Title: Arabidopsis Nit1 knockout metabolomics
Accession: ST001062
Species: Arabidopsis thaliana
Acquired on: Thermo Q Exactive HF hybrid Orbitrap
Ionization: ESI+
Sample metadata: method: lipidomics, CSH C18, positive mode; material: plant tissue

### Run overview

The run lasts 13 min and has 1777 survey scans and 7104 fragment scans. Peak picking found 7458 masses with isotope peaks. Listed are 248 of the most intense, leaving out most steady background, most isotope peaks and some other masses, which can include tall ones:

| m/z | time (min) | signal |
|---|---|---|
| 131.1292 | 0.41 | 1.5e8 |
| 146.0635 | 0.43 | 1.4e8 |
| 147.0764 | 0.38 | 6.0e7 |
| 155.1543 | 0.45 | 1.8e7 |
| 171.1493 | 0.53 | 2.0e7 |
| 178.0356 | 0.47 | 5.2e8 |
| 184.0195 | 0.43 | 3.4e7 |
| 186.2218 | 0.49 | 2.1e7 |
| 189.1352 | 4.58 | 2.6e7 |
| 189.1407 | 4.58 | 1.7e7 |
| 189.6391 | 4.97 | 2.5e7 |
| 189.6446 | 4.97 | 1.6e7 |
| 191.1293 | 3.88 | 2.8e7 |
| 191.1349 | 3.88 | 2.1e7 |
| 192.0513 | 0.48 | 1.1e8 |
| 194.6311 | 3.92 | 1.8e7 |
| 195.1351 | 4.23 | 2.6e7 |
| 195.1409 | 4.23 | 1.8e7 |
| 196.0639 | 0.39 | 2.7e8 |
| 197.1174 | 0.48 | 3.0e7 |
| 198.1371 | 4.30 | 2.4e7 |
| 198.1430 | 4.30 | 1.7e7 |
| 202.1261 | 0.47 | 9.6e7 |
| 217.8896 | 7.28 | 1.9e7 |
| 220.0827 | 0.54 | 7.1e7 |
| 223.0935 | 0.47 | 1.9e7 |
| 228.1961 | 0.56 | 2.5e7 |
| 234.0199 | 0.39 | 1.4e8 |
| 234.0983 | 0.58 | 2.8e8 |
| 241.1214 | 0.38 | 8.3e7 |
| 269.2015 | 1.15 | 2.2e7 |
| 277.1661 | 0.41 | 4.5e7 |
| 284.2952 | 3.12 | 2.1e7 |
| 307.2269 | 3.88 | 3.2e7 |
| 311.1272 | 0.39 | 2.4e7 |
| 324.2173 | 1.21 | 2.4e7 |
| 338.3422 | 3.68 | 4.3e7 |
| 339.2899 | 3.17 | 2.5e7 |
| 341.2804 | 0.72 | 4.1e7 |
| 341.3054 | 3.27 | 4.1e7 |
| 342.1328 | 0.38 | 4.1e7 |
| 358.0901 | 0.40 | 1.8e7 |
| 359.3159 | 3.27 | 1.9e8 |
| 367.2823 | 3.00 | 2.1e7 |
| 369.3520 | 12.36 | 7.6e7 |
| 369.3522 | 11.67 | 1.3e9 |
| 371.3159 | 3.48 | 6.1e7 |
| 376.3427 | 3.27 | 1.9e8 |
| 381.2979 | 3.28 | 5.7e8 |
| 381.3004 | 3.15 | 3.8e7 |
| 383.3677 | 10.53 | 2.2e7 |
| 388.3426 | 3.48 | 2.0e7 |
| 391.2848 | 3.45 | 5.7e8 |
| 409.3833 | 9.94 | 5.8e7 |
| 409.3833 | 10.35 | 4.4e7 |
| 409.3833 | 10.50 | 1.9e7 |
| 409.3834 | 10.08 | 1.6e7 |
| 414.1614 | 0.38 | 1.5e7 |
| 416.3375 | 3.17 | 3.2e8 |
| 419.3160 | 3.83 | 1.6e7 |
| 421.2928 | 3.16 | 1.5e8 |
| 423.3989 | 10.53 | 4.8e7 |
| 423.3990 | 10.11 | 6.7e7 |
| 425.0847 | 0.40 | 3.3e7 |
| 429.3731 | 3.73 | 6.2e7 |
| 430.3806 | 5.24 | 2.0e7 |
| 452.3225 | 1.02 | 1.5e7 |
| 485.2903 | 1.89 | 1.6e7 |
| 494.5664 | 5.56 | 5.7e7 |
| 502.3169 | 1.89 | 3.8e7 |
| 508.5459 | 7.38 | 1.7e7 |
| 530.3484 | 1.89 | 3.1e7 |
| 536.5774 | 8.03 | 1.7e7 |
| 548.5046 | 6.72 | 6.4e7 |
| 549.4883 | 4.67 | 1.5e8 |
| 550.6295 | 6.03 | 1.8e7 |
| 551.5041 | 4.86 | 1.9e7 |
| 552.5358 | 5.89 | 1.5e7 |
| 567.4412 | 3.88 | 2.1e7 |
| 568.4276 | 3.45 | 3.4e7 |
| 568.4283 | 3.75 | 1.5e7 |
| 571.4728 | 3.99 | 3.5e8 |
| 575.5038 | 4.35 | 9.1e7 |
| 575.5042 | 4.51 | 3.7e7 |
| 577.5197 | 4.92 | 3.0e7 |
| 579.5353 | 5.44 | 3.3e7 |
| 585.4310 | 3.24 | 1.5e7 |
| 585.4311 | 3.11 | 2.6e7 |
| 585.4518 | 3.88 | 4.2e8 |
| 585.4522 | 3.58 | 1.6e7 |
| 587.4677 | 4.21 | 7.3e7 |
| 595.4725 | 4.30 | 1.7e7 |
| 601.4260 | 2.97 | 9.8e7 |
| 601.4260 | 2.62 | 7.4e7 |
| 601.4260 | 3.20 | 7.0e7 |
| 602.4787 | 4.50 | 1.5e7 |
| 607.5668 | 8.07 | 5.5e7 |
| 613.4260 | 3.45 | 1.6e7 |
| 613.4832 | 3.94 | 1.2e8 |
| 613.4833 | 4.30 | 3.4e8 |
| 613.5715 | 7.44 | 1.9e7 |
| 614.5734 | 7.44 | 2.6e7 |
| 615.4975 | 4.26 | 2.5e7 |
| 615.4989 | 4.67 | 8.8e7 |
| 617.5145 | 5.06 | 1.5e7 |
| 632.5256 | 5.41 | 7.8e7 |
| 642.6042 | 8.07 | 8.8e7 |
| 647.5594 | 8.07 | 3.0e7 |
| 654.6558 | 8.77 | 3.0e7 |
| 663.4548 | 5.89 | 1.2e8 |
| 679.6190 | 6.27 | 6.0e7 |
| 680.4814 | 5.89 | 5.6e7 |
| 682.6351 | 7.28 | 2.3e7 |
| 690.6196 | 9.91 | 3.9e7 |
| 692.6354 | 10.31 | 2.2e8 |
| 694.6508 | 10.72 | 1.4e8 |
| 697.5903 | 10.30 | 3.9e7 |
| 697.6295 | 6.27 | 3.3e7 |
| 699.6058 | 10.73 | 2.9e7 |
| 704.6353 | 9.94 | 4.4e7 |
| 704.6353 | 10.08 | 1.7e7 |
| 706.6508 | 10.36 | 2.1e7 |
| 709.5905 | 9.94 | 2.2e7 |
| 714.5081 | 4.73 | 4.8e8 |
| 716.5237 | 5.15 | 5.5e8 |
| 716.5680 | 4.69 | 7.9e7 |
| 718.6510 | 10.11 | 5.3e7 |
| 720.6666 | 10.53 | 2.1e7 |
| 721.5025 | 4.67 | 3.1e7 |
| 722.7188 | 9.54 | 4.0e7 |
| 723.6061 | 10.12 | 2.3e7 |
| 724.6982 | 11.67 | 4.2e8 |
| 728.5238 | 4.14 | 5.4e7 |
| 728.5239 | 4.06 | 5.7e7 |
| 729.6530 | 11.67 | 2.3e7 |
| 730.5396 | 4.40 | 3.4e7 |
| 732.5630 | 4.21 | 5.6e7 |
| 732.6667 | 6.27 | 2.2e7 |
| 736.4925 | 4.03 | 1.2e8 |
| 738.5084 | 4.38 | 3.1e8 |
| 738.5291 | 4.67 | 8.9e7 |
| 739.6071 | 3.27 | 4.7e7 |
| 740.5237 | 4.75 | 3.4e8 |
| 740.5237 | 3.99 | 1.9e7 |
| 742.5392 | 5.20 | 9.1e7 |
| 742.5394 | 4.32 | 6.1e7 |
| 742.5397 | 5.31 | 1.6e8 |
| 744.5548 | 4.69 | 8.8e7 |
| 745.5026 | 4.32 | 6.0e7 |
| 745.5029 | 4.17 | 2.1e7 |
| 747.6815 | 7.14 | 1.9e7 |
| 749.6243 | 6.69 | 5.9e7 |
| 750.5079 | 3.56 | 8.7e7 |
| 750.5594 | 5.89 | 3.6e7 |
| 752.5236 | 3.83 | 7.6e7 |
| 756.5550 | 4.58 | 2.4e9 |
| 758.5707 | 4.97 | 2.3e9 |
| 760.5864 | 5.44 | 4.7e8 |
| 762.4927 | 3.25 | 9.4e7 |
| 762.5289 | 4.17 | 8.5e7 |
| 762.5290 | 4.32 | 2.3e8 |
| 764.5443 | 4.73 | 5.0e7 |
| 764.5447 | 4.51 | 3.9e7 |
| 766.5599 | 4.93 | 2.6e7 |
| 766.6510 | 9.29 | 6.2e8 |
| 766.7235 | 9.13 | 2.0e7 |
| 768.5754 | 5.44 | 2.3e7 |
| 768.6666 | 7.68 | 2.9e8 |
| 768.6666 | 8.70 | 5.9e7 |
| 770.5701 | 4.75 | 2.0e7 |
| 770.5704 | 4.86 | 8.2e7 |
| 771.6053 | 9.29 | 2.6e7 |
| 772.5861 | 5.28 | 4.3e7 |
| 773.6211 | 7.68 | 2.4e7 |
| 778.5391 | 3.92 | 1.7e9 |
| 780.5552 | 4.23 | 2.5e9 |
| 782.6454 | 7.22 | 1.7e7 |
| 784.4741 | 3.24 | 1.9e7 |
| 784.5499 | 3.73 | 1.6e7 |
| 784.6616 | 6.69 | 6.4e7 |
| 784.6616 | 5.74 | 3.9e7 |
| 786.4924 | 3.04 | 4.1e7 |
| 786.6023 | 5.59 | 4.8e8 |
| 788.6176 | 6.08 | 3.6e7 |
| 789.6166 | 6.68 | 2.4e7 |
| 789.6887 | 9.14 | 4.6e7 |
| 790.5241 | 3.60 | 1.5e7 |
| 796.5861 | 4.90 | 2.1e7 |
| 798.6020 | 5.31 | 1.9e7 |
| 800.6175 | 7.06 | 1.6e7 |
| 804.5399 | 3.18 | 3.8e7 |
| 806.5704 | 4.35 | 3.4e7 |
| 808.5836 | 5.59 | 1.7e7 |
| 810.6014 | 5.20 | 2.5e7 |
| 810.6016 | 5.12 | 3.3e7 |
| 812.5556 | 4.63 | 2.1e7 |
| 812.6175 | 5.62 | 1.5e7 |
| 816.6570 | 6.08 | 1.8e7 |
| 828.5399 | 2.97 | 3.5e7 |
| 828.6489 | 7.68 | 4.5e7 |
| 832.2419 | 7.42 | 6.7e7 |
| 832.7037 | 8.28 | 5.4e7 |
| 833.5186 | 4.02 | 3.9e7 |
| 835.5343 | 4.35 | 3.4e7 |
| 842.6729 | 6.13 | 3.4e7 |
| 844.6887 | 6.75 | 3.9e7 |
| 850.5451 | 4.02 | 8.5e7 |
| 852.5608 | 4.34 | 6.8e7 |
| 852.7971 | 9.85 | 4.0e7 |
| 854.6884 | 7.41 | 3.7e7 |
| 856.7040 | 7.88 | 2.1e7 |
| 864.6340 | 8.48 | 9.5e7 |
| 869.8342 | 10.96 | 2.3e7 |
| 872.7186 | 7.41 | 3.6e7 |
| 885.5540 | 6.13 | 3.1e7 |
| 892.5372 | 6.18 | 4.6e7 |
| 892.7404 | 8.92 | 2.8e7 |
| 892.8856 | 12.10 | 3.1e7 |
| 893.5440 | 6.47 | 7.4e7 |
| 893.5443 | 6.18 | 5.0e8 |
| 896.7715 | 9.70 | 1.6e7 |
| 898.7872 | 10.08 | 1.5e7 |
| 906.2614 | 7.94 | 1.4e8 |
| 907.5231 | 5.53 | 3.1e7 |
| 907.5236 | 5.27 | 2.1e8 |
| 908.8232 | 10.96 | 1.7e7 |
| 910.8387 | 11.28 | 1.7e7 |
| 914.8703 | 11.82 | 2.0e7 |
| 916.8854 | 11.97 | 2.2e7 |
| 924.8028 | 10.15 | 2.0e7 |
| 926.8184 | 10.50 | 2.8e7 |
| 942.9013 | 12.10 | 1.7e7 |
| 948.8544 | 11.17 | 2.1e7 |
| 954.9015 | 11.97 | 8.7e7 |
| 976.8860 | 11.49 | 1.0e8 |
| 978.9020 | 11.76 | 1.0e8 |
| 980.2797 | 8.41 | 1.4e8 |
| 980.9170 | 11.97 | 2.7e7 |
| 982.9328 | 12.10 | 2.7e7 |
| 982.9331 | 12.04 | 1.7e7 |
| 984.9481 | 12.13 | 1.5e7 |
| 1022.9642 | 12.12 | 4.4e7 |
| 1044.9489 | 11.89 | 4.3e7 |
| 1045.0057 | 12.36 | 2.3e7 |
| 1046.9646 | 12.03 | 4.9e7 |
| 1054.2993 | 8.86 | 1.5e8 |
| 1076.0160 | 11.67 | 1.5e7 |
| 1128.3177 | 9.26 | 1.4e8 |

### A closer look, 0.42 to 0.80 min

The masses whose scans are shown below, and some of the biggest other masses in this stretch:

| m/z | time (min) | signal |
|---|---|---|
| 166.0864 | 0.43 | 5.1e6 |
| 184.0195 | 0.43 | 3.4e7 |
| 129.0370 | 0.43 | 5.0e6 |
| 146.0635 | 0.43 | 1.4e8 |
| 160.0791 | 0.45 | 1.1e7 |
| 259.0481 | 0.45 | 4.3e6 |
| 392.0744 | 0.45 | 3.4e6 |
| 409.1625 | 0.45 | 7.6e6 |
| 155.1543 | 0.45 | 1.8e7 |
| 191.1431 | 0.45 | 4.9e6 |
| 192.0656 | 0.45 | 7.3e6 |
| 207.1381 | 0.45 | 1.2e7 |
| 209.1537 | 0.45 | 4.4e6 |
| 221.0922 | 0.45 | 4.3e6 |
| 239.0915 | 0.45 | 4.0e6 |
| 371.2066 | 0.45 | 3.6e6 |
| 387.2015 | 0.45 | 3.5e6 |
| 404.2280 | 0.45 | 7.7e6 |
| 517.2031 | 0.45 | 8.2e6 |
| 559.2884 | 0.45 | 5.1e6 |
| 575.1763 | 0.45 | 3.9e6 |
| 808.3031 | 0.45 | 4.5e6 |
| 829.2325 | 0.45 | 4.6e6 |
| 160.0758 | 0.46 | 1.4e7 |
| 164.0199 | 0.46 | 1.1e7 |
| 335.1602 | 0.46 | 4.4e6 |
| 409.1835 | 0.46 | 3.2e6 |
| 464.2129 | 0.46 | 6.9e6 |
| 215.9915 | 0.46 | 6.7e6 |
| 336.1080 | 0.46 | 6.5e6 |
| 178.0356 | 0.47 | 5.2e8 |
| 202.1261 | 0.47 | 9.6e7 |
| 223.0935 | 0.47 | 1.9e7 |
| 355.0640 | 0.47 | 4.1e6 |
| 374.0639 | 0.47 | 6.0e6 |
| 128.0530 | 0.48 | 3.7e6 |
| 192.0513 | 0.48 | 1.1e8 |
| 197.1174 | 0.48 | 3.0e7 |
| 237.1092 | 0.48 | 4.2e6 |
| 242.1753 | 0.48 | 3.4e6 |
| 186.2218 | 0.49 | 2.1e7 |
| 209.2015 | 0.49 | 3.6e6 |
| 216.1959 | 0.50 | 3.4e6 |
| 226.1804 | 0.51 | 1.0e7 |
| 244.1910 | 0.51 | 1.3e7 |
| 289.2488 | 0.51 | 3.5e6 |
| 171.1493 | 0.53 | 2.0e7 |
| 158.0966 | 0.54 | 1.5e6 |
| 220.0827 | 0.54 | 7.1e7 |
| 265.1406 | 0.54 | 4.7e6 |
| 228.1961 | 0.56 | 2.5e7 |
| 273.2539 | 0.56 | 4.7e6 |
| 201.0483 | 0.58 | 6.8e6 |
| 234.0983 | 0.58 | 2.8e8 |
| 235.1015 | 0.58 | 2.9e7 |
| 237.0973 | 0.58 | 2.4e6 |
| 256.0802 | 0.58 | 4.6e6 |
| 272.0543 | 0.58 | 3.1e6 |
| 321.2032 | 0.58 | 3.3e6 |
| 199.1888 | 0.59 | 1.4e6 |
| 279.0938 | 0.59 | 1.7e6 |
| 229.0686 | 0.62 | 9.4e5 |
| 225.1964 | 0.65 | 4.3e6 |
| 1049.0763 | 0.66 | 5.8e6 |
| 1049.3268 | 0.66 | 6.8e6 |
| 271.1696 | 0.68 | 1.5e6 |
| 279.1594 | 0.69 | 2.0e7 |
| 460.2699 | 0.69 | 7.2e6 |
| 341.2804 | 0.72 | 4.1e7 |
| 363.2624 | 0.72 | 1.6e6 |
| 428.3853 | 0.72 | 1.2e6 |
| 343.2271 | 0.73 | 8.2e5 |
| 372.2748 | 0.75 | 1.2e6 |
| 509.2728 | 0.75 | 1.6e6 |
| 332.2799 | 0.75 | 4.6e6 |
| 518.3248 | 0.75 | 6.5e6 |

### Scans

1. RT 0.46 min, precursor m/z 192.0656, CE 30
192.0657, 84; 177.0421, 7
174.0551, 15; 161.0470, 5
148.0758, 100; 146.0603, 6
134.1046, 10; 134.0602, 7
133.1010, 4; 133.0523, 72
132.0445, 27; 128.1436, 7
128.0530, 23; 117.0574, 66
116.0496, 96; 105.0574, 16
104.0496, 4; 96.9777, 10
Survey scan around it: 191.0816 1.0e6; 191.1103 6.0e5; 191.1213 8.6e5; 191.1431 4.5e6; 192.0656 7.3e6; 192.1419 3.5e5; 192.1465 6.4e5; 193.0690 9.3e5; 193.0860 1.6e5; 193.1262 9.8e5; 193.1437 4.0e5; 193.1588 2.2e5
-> Ion C10H10NO3+, likely [M+H]+ of C10H9NO3; structure open. Class: Indoles and derivatives.
Fragment ions:
  192.0657 = C10H10NO3+ (precursor)
  174.0551 = C10H8NO2+ (H2O lost)
  148.0758 = C9H10NO+ (CO2 lost)
  146.0603 = C9H8NO+ (CH2O2 lost)
  134.0602 = C8H8NO+ (C2H2O2 lost)
  133.0523 = C8H7NO+•
  132.0445 = C8H6NO+ (C2H4O2 lost)
  117.0574 = C8H7N+•
  116.0496 = C8H6N+ (C2H4O3 lost)
  105.0574 = C7H7N+•
  104.0496 = C7H6N+ (C3H4O3 lost)
Candidates for C10H9NO3 [M+H]+, with the chance of each:
  43% 1-Methoxyindole-3-carboxylic acid, COn1cc(C(=O)O)c2ccccc21
  3% 2-methoxyindole-1-carboxylic acid, COc1cc2ccccc2n1C(=O)O
  54% something else

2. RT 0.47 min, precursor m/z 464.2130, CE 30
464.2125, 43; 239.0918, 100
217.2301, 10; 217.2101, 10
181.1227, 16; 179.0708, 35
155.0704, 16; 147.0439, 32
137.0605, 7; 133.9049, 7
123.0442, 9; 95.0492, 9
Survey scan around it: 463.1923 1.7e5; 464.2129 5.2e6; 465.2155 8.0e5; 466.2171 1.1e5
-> Best ion formula, uncertain: C20H34NO11+.
Fragment ions:
  464.2125 = C20H34NO11+ (precursor)
  239.0918 = C12H15O5+
  181.1227 = C11H17O2+
  179.0708 = C10H11O3+
  155.0704 = C8H11O3+
  147.0439 = C9H7O2+
  137.0605 = C8H9O2+
  123.0442 = C7H7O2+
  95.0492 = C6H7O+

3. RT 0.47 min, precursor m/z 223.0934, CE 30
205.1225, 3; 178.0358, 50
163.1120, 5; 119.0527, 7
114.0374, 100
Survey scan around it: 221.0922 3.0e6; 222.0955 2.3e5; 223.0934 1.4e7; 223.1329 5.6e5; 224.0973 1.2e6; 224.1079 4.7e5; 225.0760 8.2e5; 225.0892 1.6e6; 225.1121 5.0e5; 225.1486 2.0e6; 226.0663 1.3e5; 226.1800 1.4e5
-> Ion C8H19N2OS2+, likely [M+H]+ of C8H18N2OS2; structure open.
Fragment ions:
  178.0358 = C6H12NOS2+ (C2H7N lost)
  119.0527 = C5H11OS+
  114.0374 = C5H8NS+
Candidates for C8H18N2OS2 [M+H]+, with the chance of each:
  20% CN(C)C(=S)NCCCC[S+](C)[O-] (in silico)
  80% something else

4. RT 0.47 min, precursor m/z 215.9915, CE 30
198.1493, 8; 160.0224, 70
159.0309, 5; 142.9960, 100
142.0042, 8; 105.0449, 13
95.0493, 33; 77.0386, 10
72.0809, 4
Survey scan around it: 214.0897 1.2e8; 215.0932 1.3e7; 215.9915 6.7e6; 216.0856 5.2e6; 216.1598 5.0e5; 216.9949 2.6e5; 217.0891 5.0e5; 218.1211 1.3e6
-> Ion formula C6H11KNOS2+; adduct and structure open. Another ion of the same compound would help confirm this. Some main peaks are unassigned, so the spectrum may be mixed.

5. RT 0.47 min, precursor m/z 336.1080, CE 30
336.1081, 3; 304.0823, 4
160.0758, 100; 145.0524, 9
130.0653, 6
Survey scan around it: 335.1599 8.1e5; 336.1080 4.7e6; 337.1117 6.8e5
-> Tentatively COn1cc(CC2(O)C(=O)OC3C(O)COC32O)c2ccccc21 or a related isomer (C16H17NO7, [M+H]+).
Fragment ions:
  336.1081 = C16H18NO7+ (precursor)
  304.0823 = C15H14NO6+ (CH4O lost)
  160.0758 = C10H10NO+
  130.0653 = C9H8N+

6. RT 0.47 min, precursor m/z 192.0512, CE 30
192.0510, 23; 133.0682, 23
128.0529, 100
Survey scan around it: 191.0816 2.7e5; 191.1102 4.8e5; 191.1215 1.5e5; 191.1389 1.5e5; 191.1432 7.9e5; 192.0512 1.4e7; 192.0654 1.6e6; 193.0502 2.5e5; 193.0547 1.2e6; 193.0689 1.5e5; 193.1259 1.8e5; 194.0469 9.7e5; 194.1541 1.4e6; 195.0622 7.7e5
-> Likely 1-isothiocyanato-5-(methylsulfinyl)pentane, C[S+]([O-])CCCCCN=C=S (C7H13NOS2, [M+H]+).
Fragment ions:
  192.0510 = C7H14NOS2+ (precursor)
  133.0682 = C6H13OS+ (CHNS lost)
  128.0529 = C6H10NS+ (CH4OS lost)
Candidates for C7H13NOS2 [M+H]+, with the chance of each:
  74% 1-isothiocyanato-5-(methylsulfinyl)pentane, C[S+]([O-])CCCCCN=C=S
  4% 1-isothiocyanato-4-methylsulfinylpentane, CC(CCCN=C=S)S(C)=O
  22% something else

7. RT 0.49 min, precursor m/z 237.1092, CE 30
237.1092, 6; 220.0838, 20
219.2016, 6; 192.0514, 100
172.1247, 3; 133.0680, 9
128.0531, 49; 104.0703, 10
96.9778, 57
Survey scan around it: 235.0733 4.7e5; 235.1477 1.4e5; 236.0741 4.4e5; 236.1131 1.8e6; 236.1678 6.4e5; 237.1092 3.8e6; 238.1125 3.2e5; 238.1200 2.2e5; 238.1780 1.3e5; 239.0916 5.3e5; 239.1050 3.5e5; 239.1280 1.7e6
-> Tentatively 7-Methylsulfinylheptyl isothiocyanate, C[S+]([O-])CCCCCCCN=C=S (C9H17NOS2, [M+NH4]+). Another ion of the same compound would help confirm this.
Fragment ions:
  237.1092 = C9H21N2OS2+ (precursor)
  192.0514 = C7H14NOS2+ (C2H7N lost)
  133.0680 = C6H13OS+
  128.0531 = C6H10NS+
  96.9778 = CH5OS2+

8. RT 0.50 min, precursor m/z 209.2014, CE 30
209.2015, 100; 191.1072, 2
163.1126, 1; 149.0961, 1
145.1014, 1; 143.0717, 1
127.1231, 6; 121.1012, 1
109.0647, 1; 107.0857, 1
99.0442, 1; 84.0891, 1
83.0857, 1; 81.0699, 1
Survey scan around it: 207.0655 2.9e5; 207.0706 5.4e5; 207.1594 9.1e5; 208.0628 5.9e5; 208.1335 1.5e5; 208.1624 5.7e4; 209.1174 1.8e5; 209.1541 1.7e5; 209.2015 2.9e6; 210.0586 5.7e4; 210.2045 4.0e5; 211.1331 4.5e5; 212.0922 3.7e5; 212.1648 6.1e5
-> Ion C13H25N2+, likely [M+H]+ of C13H24N2; structure open.
Fragment ions:
  209.2015 = C13H25N2+ (precursor)
  127.1231 = C7H15N2+ (C6H10 lost)
  107.0857 = C8H11+
  83.0857 = C6H11+
  81.0699 = C6H9+

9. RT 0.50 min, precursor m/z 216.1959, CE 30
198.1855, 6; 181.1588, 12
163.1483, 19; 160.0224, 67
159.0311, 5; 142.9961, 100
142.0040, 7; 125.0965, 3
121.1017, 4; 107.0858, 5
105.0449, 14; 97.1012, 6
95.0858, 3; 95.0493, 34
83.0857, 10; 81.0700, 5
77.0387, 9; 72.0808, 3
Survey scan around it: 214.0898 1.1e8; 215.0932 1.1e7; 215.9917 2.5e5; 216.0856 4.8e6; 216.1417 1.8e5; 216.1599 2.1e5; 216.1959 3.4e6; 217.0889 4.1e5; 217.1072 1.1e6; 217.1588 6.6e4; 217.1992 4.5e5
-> Best ion formula, uncertain: C12H26NO2+. Some main peaks are unassigned, so the spectrum may be mixed. The spectrum may be mixed.

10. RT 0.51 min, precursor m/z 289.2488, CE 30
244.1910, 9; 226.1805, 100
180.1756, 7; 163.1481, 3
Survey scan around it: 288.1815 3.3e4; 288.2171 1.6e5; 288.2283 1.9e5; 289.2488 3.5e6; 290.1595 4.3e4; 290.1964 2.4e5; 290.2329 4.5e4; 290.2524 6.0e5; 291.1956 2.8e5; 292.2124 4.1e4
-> Best ion formula, uncertain: C15H33N2O3+.
Fragment ions:
  244.1910 = C13H26NO3+ (C2H7N lost)
  226.1805 = C13H24NO2+
  180.1756 = C12H22N+

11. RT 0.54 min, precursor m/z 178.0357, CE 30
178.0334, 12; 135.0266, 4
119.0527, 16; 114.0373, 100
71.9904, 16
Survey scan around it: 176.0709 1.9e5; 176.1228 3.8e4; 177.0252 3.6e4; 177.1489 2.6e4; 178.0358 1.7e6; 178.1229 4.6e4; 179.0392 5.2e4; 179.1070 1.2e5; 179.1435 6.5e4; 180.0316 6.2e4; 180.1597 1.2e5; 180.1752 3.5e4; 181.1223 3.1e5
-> Comes out with scan 4, and the two masses fit one molecule, C6H11NOS2, as [M+K]+ there and [M+H]+ here. sulforaphane, C[S+]([O-])CCCCN=C=S; C6H11NOS2, [M+H]+. No standard was run. Class: Sulfoxides.
Fragment ions:
  119.0527 = C5H11OS+ (CHNS lost)
  114.0373 = C5H8NS+ (CH4OS lost)
  71.9904 = C2H2NS+
Candidates for C6H11NOS2 [M+H]+, with the chance of each:
  91% sulforaphane, C[S+]([O-])CCCCN=C=S
  9% something else

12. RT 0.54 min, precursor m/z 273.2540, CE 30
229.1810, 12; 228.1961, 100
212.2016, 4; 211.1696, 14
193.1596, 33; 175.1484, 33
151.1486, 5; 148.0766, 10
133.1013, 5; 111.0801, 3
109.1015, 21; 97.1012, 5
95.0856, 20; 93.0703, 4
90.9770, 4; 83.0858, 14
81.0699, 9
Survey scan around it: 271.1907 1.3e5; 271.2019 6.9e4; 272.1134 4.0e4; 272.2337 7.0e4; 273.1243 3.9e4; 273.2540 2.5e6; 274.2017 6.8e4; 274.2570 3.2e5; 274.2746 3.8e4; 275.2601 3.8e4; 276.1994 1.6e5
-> Ion formula C15H33N2O2+; adduct and structure open. Another ion of the same compound would help confirm this.
Fragment ions:
  228.1961 = C13H26NO2+ (C2H7N lost)
  133.1013 = C10H13+
  109.1015 = C8H13+
  97.1012 = C7H13+
  95.0856 = C7H11+
  83.0858 = C6H11+
  81.0699 = C6H9+

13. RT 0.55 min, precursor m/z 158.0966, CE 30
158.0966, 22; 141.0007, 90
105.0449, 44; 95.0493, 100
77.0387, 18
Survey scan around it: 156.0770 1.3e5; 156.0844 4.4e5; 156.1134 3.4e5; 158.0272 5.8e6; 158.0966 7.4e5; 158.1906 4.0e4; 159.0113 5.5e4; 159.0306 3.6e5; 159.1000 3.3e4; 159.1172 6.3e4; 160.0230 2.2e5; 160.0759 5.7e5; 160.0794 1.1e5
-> Fragments with one fitting formula: 77.0387 C6H5+. The spectrum may be mixed.

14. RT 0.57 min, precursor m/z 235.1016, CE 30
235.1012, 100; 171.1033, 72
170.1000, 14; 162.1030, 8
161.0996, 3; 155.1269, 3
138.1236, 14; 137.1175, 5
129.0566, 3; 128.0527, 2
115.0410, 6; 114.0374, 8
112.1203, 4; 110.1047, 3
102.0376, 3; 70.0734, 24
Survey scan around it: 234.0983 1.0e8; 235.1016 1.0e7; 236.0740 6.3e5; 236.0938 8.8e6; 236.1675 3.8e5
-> Ion formula C10H20NOS2+; adduct and structure open. What was isolated is the M+1 isotope of that ion.

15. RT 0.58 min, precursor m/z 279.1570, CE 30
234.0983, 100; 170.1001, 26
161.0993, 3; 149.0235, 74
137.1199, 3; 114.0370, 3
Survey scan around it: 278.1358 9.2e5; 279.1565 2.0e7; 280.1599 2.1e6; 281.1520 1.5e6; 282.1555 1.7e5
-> Ion formula C14H24NaO4+; adduct and structure open. Another ion of the same compound would help confirm this. Some main peaks are unassigned, so the spectrum may be mixed.

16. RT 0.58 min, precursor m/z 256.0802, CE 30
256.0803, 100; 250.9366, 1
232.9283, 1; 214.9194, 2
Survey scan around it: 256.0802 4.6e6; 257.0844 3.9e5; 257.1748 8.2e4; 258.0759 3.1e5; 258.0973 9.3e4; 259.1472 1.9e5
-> Ion formula C10H19NNaOS2+; adduct and structure open. Another ion of the same compound would help confirm this.

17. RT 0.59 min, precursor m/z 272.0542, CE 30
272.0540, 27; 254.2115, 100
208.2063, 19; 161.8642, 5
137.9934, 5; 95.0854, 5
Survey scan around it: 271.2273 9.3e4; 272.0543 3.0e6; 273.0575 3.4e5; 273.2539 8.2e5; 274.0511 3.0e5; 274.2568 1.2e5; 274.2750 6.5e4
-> Elutes with scan 16, and together they fit one molecule, C10H19NOS2, as [M+Na]+ there and [M+K]+ here. So this ion is probably C10H19KNOS2+.

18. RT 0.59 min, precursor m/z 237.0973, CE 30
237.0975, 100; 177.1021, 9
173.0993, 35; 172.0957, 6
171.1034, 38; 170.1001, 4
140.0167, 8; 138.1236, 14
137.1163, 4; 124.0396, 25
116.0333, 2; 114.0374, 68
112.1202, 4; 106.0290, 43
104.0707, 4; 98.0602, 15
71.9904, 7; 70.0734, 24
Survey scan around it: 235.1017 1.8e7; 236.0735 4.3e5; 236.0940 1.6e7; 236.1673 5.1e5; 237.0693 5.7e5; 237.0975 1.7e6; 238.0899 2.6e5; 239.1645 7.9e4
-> Fragments with one fitting formula: 124.0396 C6H6NO2+, 104.0707 C4H10NO2+, 98.0602 C5H8NO+.

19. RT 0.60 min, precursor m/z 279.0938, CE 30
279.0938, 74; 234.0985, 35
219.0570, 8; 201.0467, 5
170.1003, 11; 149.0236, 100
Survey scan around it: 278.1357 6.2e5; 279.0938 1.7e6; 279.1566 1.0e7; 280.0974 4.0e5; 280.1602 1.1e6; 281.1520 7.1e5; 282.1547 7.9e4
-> Ion formula C18H16OP+; adduct and structure open. Some main peaks are unassigned, so the spectrum may be mixed. The spectrum may be mixed.

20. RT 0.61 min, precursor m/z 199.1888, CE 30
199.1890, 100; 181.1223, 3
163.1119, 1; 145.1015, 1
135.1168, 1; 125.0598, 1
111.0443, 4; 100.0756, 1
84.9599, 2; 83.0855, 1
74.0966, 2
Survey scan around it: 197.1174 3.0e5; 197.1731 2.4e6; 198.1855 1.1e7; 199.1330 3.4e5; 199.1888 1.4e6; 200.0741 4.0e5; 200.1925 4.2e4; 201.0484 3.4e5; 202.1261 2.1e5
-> Best ion formula, uncertain: C12H24NO+. What was isolated is the M+1 isotope of that ion.

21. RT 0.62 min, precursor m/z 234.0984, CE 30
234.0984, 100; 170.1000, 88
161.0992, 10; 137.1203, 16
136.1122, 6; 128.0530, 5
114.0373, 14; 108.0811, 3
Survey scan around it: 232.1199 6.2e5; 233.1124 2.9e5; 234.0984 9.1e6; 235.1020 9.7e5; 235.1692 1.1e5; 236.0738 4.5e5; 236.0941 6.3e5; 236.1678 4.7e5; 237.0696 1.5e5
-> Elutes with scan 16, and together they fit one molecule, C10H19NOS2, as [M+Na]+ there and [M+H]+ here. [M+H]+ of 1-isothiocyanato-8-methanesulfinyloctane (C10H19NOS2); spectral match. CS(=O)CCCCCCCCN=C=S. Compound class: Organosulfur compounds / Sulfoxides.
Fragment ions:
  234.0984 = C10H20NOS2+ (precursor)
  170.1000 = C9H16NS+ (CH4OS lost)
  161.0992 = C8H17OS+ (C2H3NS lost)
  136.1122 = C9H14N+
  128.0530 = C6H10NS+
  114.0373 = C5H8NS+

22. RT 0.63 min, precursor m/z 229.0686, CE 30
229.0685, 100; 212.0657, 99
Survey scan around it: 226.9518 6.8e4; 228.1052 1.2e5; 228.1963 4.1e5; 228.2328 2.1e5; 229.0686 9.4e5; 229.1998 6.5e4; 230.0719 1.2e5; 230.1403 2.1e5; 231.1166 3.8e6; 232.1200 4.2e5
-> Ion C14H13OS+, likely [M+H]+ of C14H12OS; structure open.
Fragment ions:
  229.0685 = C14H13OS+ (precursor)
  212.0657 = C14H12S+•
Candidates for C14H12OS [M+H]+, with the chance of each:
  17% 2,8-dimethyldibenzothiophene 5-oxide, Cc1ccc2c(c1)-c1cc(C)ccc1S2=O
  5% 2-methyl-9H-thioxanthene 10-oxide, Cc1ccc2c(c1)Cc1ccccc1S2=O
  3% 2-methylsulfinyl-9H-fluorene, CS(=O)c1ccc2c(c1)Cc1ccccc1-2
  3% 3,7-dimethyldibenzothiophene 5-oxide, Cc1ccc2c(c1)S(=O)c1cc(C)ccc1-2
  72% something else

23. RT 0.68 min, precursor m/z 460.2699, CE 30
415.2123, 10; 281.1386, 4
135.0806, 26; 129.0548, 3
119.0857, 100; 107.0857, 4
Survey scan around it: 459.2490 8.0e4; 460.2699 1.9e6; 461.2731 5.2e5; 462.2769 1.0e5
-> Best ion formula, uncertain: C26H38NO6+. A better scan would help confirm this.
Fragment ions:
  415.2123 = C24H31O6+ (C2H7N lost)
  281.1386 = C15H21O5+
  135.0806 = C9H11O+
  119.0857 = C9H11+
  107.0857 = C8H11+

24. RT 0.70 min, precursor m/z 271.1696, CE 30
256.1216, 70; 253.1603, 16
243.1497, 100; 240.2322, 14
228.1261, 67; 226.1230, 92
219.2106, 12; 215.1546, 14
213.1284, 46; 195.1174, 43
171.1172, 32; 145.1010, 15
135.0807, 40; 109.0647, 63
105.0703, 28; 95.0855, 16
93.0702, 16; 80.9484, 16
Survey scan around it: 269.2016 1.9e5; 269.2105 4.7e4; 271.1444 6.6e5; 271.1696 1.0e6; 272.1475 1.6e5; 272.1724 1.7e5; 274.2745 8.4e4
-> Best ion formula, uncertain: C18H23O2+.

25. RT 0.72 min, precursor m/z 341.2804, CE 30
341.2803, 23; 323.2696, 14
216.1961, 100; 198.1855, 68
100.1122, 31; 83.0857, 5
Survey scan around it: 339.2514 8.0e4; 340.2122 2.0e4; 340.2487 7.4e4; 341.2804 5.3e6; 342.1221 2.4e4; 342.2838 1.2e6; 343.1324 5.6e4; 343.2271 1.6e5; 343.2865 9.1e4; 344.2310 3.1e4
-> C19H36N2O3, seen as [M+H]+. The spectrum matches CUDA (internal standard), O=C(O)CCCCCCCCCCCN=C(O)NC1CCCCC1 (MSI level 2). Branching and double-bond position are not determined by this spectrum. (Lipids and lipid-like molecules > Fatty Acyls).
Fragment ions:
  341.2803 = C19H37N2O3+ (precursor)
  323.2696 = C19H35N2O2+ (H2O lost)
  216.1961 = C12H26NO2+
  198.1855 = C12H24NO+
  100.1122 = C6H14N+
  83.0857 = C6H11+

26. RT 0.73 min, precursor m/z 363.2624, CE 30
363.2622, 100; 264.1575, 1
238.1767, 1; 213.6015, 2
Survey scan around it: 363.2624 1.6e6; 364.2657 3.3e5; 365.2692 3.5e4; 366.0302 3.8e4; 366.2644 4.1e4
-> Appears at about the same time as scan 25, and together they fit one molecule, C19H36N2O3, as [M+H]+ there and [M+Na]+ here. So this ion is probably C19H36N2NaO3+.

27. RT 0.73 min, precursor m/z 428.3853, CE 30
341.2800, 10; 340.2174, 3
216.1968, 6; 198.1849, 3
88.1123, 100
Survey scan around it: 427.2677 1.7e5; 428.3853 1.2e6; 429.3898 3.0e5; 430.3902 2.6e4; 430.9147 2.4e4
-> Candidate ion formulas, none certain: C24H50N3O3+ 0.90. The first would be C24H49N3O3 as [M+H]+. Under C24H50N3O3+: peaks explained: 341.2800 C19H37N2O3+, 216.1968 C12H26NO2+, 88.1123 C5H14N+.

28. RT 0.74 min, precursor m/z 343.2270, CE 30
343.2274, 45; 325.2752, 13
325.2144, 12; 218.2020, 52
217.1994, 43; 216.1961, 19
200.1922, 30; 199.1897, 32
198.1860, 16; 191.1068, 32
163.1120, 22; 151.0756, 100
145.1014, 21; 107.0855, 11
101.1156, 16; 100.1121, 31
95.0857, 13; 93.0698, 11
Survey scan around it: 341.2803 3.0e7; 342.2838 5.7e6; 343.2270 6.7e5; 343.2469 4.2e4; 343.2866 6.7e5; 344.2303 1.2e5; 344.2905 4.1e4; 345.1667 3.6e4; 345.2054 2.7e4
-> Best ion formula, uncertain: C22H31O3+. The spectrum may be mixed.

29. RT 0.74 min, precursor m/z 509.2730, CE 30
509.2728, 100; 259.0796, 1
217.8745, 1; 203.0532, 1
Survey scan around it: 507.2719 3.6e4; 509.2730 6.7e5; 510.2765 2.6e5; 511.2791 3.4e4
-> Best ion formula, uncertain: C25H42NaO9+. A better scan would help confirm this.
Fragment ions:
  509.2728 = C25H42NaO9+ (precursor)
  259.0796 = C9H16NaO7+
  203.0532 = C6H12NaO6+

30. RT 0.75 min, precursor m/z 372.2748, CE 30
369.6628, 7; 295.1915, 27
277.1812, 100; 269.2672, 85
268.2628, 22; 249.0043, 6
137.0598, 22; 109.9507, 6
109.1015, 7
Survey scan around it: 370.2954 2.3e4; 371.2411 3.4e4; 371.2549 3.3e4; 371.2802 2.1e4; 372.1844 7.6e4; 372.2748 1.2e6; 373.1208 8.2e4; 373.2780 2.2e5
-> Best ion formula, uncertain: C20H38NO5+.

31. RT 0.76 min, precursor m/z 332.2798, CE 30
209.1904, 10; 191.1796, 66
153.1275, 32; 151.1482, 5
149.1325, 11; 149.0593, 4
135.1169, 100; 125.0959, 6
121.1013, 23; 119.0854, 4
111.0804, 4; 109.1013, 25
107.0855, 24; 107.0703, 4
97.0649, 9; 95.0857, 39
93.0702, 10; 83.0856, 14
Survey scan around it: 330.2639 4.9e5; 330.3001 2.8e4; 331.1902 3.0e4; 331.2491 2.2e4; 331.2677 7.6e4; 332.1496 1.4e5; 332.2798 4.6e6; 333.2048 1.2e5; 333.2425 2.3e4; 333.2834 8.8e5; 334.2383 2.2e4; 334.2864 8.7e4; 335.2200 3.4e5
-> Ion C18H38NO4+, likely [M+NH4]+ of C18H34O4; structure open.
Fragment ions:
  153.1275 = C10H17O+
  151.1482 = C11H19+
  149.1325 = C11H17+
  125.0959 = C8H13O+
  109.1013 = C8H13+
  107.0855 = C8H11+
  97.0649 = C6H9O+
  95.0857 = C7H11+
  93.0702 = C7H9+
  83.0856 = C6H11+
Candidates for C18H34O4 [M+NH4]+, with the chance of each:
  29% CC(C)CC(C)(C#CC(C)(CC(C)C)OCCO)OCCO
  71% something else

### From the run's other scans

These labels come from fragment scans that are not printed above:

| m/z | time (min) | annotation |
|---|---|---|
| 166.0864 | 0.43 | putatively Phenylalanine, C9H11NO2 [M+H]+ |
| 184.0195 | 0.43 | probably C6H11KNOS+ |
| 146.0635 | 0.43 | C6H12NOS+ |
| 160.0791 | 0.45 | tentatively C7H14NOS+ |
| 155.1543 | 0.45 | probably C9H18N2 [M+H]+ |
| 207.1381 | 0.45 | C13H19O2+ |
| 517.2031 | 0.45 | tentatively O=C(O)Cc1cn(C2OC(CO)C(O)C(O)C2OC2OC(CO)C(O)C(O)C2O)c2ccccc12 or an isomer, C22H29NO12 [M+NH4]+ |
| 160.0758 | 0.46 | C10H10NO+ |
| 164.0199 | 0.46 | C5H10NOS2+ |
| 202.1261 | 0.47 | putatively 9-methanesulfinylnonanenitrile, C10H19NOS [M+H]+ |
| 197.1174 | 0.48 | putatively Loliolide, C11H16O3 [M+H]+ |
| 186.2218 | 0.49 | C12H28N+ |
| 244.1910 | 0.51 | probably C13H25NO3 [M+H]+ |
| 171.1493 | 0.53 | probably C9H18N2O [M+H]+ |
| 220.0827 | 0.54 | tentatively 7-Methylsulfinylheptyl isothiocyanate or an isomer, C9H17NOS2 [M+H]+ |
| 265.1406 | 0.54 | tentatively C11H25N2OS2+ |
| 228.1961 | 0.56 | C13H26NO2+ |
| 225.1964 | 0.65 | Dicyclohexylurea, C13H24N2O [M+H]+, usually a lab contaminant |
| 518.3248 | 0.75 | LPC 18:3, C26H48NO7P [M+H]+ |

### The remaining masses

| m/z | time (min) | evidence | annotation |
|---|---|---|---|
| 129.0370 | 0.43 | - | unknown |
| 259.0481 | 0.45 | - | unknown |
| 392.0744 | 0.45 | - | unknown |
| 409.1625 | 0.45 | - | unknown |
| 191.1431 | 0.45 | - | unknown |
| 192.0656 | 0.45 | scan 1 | probably C10H9NO3 [M+H]+ |
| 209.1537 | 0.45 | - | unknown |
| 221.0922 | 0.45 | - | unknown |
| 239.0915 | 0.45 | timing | probably an in-source fragment of the molecule that gives 464.2129 (tentatively C20H34NO11+) |
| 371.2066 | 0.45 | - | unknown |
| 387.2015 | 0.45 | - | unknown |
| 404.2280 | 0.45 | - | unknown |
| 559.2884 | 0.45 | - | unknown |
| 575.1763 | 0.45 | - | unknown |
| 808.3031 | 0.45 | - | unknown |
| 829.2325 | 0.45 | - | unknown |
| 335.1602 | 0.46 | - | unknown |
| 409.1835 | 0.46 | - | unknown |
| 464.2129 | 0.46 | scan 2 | tentatively C20H34NO11+ |
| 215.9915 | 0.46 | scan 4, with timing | probably [M+K]+ of the molecule that gives 178.0356 (sulforaphane) |
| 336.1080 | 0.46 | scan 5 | tentatively COn1cc(CC2(O)C(=O)OC3C(O)COC32O)c2ccccc21 or an isomer, C16H17NO7 [M+H]+ |
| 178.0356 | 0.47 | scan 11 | sulforaphane, C6H11NOS2 [M+H]+ |
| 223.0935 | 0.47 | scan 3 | probably C8H18N2OS2 [M+H]+ |
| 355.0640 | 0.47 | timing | probably [2M+H]+ of the molecule that gives 178.0356 (sulforaphane) |
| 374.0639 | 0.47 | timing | probably [M+K]+ of the molecule that gives 336.1080 (tentatively COn1cc(CC2(O)C(=O)OC3C(O)COC32O)c2ccccc21 or an isomer) |
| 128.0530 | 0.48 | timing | probably an in-source fragment of the molecule that gives 192.0513 (likely 1-isothiocyanato-5-(methylsulfinyl)pentane) |
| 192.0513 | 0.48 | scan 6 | likely 1-isothiocyanato-5-(methylsulfinyl)pentane, C7H13NOS2 [M+H]+ |
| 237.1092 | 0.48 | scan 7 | tentatively 7-Methylsulfinylheptyl isothiocyanate, C9H17NOS2 [M+NH4]+ |
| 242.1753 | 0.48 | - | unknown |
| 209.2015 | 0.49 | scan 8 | probably C13H24N2 [M+H]+ |
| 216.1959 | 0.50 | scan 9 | tentatively C12H26NO2+ (the spectrum may be mixed) |
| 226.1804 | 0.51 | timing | probably [M+H-H2O]+ of the molecule that gives 244.1910 (C13H25NO3) |
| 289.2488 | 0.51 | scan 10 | tentatively C15H33N2O3+ |
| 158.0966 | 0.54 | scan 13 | unknown |
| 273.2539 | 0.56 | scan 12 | probably C15H33N2O2+ |
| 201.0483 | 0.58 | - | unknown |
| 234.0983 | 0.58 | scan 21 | putatively 1-isothiocyanato-8-methanesulfinyloctane, C10H19NOS2 [M+H]+ |
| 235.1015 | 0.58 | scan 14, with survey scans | probably an isotope peak of 234.0983 |
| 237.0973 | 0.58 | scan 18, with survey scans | probably an isotope peak of 234.0983 |
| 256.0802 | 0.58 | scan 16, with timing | probably [M+Na]+ of the molecule that gives 234.0983 (putatively 1-isothiocyanato-8-methanesulfinyloctane) |
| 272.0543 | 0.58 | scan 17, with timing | probably [M+K]+ of the molecule that gives 234.0983 (putatively 1-isothiocyanato-8-methanesulfinyloctane) |
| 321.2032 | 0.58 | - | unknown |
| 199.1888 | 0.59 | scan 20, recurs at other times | perhaps an isotope peak of C12H24NO+ (perhaps background, or a peak's tail) |
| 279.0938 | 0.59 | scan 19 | probably C18H16OP+ (the spectrum may be mixed) |
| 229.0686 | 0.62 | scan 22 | probably C14H12OS [M+H]+ |
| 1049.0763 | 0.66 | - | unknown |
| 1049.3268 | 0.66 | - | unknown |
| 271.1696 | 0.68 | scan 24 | tentatively C18H23O2+ |
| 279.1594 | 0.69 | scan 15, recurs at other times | probably C14H24NaO4+ (the spectrum may be mixed) (perhaps background, or a peak's tail) |
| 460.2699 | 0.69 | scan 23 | tentatively C26H38NO6+ |
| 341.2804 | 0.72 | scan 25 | putatively CUDA (internal standard) or an isomer, C19H36N2O3 [M+H]+, often an added standard |
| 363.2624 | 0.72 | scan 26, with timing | probably [M+Na]+ of the molecule that gives 341.2804 (putatively CUDA (internal standard) or an isomer), often an added standard |
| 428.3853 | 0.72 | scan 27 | unknown |
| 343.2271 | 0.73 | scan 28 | tentatively C22H31O3+ (the spectrum may be mixed) |
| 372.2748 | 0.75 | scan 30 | tentatively C20H38NO5+ |
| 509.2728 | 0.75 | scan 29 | tentatively C25H42NaO9+ |
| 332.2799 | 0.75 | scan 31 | probably C18H34O4 [M+NH4]+ |

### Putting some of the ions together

- At 0.46 min, 2 masses probably come from one molecule, tentatively COn1cc(CC2(O)C(=O)OC3C(O)COC32O)c2ccccc21 or an isomer (C16H17NO7): 336.1080 [M+H]+ and 374.0639 [M+K]+.
- At 0.47 min, 3 masses probably come from one molecule, sulforaphane (C6H11NOS2): 178.0356 [M+H]+, 215.9915 [M+K]+ and 355.0640 [2M+H]+.
- At 0.48 min, 2 masses probably come from one molecule, likely 1-isothiocyanato-5-(methylsulfinyl)pentane (C7H13NOS2): 192.0513 [M+H]+ and 128.0530 fragment.
- At 0.51 min, 2 masses probably come from one molecule, C13H25NO3: 244.1910 [M+H]+ and 226.1804 [M+H-H2O]+.
- At 0.58 min, 3 masses probably come from one molecule, putatively 1-isothiocyanato-8-methanesulfinyloctane (C10H19NOS2): 234.0983 [M+H]+, 256.0802 [M+Na]+ and 272.0543 [M+K]+.
- At 0.72 min, 2 masses probably come from one molecule, putatively CUDA (internal standard) or an isomer (C19H36N2O3), often an added standard: 341.2804 [M+H]+ and 363.2624 [M+Na]+.